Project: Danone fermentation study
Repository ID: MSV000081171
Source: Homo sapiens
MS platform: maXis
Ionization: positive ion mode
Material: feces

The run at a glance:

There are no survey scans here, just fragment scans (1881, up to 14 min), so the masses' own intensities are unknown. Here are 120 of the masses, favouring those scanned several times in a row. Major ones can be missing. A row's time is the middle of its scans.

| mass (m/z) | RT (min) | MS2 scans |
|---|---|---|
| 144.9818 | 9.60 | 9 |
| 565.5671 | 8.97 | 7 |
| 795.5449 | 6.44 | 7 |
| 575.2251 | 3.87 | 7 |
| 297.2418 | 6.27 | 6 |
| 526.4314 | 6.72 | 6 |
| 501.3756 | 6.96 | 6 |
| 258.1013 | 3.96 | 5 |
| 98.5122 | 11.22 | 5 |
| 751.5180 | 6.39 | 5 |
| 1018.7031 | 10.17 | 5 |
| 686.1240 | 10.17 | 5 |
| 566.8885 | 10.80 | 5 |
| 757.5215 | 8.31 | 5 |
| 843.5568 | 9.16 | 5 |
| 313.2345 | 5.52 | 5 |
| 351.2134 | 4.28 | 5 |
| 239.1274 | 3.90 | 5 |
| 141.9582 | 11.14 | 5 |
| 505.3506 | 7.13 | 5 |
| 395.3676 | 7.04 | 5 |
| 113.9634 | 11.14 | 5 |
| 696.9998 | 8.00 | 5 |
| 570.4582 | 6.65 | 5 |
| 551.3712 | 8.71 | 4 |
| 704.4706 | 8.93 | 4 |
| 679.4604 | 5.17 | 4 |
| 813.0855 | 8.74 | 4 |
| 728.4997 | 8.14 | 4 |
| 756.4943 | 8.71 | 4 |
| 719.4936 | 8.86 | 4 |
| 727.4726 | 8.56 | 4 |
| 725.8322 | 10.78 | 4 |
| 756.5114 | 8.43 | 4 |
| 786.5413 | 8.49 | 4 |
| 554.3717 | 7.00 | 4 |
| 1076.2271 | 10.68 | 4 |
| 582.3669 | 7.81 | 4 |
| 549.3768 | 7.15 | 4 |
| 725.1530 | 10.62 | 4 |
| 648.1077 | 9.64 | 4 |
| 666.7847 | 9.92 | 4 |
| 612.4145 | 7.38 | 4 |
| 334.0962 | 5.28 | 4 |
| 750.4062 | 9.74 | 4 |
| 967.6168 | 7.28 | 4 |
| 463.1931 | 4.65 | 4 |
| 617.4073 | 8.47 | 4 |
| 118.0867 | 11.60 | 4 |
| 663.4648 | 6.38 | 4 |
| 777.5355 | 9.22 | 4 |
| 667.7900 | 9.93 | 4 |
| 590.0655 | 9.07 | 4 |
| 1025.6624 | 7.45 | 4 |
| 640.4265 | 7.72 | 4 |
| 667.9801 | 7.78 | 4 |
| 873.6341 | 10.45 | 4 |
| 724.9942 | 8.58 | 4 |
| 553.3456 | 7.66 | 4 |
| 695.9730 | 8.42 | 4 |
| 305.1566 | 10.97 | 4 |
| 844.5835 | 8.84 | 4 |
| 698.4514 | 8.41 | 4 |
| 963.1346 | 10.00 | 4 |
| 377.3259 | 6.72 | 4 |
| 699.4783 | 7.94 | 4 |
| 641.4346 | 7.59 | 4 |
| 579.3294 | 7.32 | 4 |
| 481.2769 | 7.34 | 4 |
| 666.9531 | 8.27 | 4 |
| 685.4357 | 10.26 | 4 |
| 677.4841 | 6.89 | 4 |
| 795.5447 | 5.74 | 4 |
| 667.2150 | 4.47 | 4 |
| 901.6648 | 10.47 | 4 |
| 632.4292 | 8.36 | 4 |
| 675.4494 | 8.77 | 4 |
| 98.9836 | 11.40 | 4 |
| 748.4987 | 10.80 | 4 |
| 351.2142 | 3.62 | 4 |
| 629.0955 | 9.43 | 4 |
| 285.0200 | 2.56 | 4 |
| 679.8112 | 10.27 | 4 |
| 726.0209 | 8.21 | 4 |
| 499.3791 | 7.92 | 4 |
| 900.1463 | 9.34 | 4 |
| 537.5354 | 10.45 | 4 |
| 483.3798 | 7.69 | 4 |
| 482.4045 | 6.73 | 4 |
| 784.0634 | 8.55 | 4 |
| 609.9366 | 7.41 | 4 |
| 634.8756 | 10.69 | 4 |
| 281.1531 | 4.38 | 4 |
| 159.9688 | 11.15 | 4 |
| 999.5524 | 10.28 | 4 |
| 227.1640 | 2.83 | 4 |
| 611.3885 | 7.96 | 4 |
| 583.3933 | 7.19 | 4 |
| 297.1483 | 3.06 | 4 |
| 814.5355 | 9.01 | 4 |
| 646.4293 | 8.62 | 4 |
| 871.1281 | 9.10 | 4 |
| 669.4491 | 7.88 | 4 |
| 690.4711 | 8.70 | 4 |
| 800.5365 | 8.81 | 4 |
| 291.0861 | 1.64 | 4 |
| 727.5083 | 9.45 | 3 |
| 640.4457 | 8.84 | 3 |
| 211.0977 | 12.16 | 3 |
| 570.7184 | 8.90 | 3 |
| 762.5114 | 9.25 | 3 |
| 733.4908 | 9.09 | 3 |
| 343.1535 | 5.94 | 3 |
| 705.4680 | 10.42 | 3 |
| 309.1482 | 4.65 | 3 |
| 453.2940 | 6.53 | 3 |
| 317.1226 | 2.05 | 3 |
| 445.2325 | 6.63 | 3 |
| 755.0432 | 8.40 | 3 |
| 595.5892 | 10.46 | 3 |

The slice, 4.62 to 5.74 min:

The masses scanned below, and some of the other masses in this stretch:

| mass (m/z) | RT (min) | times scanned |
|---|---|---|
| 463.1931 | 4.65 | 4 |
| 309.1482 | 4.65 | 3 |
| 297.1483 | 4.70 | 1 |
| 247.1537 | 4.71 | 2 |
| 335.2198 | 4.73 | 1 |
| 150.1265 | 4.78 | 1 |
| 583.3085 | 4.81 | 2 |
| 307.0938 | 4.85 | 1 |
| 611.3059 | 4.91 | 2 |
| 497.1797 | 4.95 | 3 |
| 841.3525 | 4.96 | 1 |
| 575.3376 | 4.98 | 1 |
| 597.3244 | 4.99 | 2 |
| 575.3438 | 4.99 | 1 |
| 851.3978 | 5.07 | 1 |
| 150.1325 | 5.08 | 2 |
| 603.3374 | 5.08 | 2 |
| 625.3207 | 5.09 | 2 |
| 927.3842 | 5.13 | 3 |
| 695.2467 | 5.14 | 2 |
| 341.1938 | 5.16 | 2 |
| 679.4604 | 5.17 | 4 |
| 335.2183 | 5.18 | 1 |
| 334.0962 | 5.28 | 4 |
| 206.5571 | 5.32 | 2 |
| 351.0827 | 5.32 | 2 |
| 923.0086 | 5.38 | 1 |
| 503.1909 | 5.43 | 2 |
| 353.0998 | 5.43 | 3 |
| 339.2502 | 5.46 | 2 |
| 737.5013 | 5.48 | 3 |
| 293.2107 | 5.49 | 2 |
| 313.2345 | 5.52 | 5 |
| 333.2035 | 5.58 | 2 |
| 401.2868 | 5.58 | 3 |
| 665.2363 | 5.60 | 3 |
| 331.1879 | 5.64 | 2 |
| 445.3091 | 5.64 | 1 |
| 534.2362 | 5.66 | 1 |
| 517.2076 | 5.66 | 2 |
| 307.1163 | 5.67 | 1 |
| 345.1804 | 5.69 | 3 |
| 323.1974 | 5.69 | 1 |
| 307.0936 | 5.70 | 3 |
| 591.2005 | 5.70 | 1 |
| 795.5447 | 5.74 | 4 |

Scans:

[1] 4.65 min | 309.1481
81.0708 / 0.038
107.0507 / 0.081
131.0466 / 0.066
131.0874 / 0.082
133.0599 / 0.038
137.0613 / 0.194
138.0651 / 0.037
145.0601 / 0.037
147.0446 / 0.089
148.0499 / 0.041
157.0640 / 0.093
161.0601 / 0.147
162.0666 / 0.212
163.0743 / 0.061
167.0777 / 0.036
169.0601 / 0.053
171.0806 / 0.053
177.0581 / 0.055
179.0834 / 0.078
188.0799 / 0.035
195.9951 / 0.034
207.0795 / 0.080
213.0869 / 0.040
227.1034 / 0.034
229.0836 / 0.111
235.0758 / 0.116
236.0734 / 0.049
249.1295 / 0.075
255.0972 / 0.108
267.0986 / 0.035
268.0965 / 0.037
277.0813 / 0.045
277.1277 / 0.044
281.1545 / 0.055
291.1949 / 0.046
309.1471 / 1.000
Ion formula C20H21O3+; adduct and structure open.

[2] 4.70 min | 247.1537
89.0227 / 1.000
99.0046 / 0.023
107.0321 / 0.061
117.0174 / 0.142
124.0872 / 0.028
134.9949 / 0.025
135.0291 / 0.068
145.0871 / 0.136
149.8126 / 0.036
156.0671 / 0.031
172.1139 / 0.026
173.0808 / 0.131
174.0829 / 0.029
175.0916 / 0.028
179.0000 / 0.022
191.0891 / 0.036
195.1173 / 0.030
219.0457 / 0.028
Ion C12H23O5+, likely [M+H]+ of C12H22O5; structure open. This scan alone may not settle the call.
Ranked candidates for C12H22O5 [M+H]+: dibutyl (s)-malate, CCCCOC(=O)CC(O)C(=O)OCCCC 0.17; butyl 2-(2-butoxy-2-oxoethoxy)acetate, CCCCOC(=O)COCC(=O)OCCCC 0.05; other 0.78
Assigned peaks: m/z 173.0808 C8H13O4+ (C4H10O lost); m/z 135.0291 C4H7O5+; m/z 117.0174 C4H5O4+; m/z 89.0227 C3H5O3+

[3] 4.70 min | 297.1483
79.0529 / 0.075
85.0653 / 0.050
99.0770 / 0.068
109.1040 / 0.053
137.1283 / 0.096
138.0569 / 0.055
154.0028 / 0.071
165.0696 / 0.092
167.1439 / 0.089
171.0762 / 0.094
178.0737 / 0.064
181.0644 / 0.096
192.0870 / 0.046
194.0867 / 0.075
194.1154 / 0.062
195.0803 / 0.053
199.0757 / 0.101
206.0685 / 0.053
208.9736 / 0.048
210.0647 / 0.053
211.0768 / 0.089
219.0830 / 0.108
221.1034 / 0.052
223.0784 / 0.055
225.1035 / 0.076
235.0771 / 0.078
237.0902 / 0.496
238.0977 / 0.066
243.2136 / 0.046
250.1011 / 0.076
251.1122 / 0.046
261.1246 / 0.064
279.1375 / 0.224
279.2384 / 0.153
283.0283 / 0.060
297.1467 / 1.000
Ion formula C19H21O3+; adduct and structure open.

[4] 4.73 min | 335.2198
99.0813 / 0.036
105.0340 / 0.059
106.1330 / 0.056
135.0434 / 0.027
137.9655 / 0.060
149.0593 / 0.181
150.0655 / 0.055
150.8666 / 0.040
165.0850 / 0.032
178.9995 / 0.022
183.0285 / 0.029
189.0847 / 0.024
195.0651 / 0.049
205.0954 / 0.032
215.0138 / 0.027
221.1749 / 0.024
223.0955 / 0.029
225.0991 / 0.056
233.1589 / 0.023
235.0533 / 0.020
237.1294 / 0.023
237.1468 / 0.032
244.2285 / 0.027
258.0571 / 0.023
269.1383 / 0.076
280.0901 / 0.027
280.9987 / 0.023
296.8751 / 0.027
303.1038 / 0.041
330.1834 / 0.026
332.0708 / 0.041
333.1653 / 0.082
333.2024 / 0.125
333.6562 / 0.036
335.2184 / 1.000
Ion formula probably C18H32NaO4+. This scan alone may not settle the call.

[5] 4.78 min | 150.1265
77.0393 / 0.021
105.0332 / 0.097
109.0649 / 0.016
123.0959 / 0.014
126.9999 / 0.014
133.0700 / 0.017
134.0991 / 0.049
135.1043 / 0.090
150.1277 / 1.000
Ion formula C10H16N+; adduct and structure open.

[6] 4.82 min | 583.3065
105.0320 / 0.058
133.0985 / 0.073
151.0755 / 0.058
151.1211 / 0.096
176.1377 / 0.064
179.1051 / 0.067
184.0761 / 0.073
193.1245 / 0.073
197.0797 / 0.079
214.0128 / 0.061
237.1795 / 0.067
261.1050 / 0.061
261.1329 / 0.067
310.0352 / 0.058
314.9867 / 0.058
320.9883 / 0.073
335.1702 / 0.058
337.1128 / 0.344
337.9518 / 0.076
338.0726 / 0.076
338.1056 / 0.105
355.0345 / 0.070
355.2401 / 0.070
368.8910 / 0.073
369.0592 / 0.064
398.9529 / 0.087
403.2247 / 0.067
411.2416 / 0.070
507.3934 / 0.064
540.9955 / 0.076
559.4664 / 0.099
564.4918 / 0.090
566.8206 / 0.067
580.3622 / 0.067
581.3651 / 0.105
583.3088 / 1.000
Ion formula probably C28H48NaO11+. This ion alone may not settle the call.

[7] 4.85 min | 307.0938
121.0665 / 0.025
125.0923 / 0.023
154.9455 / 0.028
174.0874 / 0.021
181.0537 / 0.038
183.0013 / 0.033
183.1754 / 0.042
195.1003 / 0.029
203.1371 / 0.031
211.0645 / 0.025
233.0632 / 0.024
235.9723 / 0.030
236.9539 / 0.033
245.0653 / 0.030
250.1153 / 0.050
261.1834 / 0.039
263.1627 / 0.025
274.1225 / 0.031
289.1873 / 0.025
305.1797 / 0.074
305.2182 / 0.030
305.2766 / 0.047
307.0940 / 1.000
Ion formula probably C17H16NaO4+. This scan alone may not settle the call.

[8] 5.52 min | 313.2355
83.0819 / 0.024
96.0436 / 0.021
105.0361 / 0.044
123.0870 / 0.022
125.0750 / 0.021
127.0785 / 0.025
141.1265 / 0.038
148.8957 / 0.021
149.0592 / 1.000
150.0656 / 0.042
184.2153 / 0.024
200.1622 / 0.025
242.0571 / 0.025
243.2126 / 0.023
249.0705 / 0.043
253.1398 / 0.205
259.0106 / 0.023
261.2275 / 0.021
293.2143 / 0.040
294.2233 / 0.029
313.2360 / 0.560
Ion formula probably C18H33O4+. This scan alone may not settle the call.
Assigned peaks: m/z 313.2360 precursor; m/z 149.0592 C9H9O2+

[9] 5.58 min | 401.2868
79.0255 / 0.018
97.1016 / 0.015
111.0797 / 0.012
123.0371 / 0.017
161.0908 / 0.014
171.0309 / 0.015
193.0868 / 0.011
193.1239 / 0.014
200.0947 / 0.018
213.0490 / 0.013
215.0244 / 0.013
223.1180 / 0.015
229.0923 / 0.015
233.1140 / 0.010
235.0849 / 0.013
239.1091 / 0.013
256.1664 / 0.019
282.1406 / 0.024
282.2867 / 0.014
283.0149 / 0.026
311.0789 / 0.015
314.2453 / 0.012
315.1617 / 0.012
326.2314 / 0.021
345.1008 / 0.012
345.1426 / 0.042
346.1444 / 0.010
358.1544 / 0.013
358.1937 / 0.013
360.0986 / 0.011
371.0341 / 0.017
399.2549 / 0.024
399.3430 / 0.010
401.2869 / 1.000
Ion formula probably C20H42NaO6+. This ion alone may not settle the call.

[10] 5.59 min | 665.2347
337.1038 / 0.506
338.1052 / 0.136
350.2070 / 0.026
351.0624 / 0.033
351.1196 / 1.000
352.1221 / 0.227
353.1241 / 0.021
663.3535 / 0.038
Candidate ion formulas, none certain: C34H37N2O12+, score 0.08.

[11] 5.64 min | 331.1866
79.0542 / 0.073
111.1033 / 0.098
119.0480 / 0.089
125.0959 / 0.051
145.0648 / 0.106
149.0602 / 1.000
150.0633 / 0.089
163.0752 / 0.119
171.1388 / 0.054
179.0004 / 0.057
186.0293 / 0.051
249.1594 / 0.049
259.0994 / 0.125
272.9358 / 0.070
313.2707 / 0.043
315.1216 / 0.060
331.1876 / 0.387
Ion formula probably C18H28NaO4+. This scan alone may not settle the call.
Assigned peaks: m/z 331.1876 precursor; m/z 163.0752 C10H11O2+; m/z 149.0602 C9H9O2+; m/z 145.0648 C10H9O+; m/z 125.0959 C8H13O+; m/z 119.0480 C8H7O+; m/z 79.0542 C6H7+

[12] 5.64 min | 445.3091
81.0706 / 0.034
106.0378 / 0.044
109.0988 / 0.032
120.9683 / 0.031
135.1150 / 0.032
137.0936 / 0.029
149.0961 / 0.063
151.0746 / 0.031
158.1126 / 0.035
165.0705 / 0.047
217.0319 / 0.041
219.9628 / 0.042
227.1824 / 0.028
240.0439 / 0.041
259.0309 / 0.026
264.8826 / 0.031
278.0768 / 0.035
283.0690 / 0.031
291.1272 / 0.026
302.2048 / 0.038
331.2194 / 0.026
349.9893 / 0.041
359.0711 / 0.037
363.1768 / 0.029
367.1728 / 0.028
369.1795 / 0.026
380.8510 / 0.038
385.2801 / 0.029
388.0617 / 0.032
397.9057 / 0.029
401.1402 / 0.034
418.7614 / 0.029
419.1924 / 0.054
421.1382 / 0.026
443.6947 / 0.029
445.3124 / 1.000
[M+H]+ of C31H40O2; best candidate, uncertain: Menaquinone-4, CC(C)=CCCC(C)=CCCC(C)=CCCC(C)=CCC1=C(C)C(=O)c2ccccc2C1=O.

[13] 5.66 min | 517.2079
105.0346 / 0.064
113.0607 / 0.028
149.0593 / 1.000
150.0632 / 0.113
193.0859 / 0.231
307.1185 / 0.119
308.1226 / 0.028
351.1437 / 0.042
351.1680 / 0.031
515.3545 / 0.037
Ion formula probably C27H33O10+. This scan alone may not settle the call.
Assigned peaks: m/z 351.1437 C18H23O7+; m/z 307.1185 C16H19O6+; m/z 193.0859 C11H13O3+; m/z 149.0593 C9H9O2+

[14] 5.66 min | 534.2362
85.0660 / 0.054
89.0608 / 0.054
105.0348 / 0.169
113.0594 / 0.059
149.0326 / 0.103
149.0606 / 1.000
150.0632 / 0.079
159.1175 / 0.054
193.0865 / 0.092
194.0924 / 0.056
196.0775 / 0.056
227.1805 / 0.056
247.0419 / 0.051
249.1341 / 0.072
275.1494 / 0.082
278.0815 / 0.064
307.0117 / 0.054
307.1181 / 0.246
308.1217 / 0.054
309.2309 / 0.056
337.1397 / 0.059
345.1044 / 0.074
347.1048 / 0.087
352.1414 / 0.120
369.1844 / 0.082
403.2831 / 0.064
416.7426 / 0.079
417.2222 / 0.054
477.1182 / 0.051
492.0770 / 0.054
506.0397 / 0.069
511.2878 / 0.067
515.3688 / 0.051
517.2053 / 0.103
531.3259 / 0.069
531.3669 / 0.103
Ion formula probably C27H36NO10+. This scan alone may not settle the call.

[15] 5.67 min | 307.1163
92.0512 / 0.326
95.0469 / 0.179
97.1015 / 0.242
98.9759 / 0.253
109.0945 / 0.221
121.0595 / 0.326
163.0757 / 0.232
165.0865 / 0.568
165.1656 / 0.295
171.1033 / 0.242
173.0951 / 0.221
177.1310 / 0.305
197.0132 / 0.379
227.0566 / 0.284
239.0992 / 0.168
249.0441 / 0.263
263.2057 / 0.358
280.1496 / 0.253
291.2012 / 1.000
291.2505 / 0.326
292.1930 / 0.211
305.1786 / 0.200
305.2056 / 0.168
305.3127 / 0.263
Ion formula probably C16H19O6+. This scan alone may not settle the call.

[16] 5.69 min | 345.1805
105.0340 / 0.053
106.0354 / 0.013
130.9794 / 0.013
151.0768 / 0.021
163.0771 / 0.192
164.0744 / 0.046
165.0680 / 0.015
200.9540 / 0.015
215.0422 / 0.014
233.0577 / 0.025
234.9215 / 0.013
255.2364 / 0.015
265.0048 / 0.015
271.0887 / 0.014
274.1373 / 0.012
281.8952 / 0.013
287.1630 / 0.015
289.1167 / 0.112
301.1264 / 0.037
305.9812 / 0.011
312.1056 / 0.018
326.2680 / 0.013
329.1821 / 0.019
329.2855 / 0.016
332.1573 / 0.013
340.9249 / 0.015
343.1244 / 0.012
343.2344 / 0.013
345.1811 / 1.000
Ion formula probably C19H25N2O4+.

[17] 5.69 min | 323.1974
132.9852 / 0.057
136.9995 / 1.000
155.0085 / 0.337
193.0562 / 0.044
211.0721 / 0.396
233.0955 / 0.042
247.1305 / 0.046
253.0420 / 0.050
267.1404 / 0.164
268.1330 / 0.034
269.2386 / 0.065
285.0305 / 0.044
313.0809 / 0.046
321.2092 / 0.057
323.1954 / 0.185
Ion formula probably C15H32O5P+. This scan alone may not settle the call.
Ranked candidates for C15H31O5P [M+H]+: (1-dodecoxy-1-oxopropan-2-yl)phosphonic acid, CCCCCCCCCCCCOC(=O)C(C)P(=O)(O)O 0.16; butyl 3-dibutoxyphosphorylpropanoate, CCCCOC(=O)CCP(=O)(OCCCC)OCCCC 0.04; (3-dodecoxy-3-oxopropyl)phosphonic acid, CCCCCCCCCCCCOC(=O)CCP(=O)(O)O 0.03; butyl 3-[bis[(2-methylpropan-2-yl)oxy]phosphoryl]propanoate, CCCCOC(=O)CCP(=O)(OC(C)(C)C)OC(C)(C)C 0.03; other 0.74
Assigned peaks: m/z 323.1954 precursor; m/z 211.0721 C7H16O5P+; m/z 136.9995 C3H6O4P+

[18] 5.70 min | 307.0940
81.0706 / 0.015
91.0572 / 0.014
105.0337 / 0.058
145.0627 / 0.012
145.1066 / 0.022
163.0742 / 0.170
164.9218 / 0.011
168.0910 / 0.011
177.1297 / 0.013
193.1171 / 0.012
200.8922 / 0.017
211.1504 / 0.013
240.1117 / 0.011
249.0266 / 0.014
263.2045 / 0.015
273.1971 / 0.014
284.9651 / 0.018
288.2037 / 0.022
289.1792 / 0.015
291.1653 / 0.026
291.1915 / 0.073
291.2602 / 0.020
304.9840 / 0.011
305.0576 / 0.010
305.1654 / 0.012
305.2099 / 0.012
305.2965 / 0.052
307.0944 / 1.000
Ion formula probably C17H16NaO4+.

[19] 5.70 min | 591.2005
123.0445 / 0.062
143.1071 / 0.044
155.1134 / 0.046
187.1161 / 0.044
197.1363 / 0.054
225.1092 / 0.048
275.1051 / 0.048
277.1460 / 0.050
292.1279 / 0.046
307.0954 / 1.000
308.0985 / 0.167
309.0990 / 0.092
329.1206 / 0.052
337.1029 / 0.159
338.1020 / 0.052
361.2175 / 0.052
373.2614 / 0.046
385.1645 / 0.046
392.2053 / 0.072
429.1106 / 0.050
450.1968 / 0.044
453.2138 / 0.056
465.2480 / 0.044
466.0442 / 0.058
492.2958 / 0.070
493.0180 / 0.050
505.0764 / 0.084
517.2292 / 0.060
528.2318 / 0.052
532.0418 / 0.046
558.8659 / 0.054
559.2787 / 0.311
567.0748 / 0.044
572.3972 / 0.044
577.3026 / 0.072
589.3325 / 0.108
Ion formula C34H32NaO8+; adduct and structure open. This scan alone may not settle the call.
Assigned peaks: m/z 429.1106 C27H18NaO4+; m/z 385.1645 C22H25O6+; m/z 337.1029 C18H18NaO5+; m/z 225.1092 C10H18NaO4+; m/z 143.1071 C8H15O2+; m/z 123.0445 C7H7O2+

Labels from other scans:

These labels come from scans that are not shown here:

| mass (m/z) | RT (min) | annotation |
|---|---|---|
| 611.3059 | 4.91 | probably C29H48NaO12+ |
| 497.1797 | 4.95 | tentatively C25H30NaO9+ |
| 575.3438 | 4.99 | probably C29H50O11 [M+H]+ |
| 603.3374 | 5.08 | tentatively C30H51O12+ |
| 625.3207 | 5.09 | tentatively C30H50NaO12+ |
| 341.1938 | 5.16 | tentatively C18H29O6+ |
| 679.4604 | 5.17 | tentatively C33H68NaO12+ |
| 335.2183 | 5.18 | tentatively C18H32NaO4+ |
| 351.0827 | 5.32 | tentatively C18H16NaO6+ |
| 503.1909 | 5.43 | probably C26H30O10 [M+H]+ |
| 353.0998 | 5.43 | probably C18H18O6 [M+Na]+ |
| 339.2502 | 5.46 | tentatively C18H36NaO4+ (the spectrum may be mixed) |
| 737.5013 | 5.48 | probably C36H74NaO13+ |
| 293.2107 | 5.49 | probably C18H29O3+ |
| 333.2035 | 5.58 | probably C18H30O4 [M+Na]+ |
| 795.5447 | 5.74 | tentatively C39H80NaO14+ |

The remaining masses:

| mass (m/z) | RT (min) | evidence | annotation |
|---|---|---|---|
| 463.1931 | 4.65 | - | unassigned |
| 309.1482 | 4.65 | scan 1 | probably C20H21O3+ |
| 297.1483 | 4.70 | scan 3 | probably C19H21O3+ |
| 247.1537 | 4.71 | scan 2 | probably C12H22O5 [M+H]+ |
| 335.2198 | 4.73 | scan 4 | tentatively C18H32NaO4+ |
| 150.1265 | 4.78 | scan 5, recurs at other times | probably C10H16N+ (perhaps background, or a peak's tail) |
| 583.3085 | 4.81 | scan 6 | tentatively C28H48NaO11+ |
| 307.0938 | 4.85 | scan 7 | tentatively C17H16NaO4+ |
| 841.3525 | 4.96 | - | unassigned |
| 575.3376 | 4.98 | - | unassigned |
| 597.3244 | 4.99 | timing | probably [M+Na]+ of the molecule that gives 575.3438 (C29H50O11) |
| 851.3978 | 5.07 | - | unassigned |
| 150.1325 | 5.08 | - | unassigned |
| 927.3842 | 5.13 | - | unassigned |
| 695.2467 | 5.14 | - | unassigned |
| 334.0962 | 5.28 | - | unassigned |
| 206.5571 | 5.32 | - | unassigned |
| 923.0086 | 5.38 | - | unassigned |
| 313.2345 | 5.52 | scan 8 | tentatively C18H33O4+ |
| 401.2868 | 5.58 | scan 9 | tentatively C20H42NaO6+ |
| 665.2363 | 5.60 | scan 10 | unassigned |
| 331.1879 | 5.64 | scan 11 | tentatively C18H28NaO4+ |
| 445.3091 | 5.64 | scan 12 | tentatively Menaquinone-4, C31H40O2 [M+H]+ |
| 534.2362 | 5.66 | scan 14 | tentatively C27H36NO10+ |
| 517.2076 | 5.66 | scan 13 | tentatively C27H33O10+ |
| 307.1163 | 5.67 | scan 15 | tentatively C16H19O6+ |
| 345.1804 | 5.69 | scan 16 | tentatively C19H25N2O4+ |
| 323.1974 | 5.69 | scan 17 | tentatively C15H32O5P+ |
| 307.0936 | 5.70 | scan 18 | tentatively C17H16NaO4+ |
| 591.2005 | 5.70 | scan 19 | probably C34H32NaO8+ |

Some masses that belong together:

- At 4.99 min, 2 masses probably come from one molecule, C29H50O11: 575.3438 [M+H]+ and 597.3244 [M+Na]+.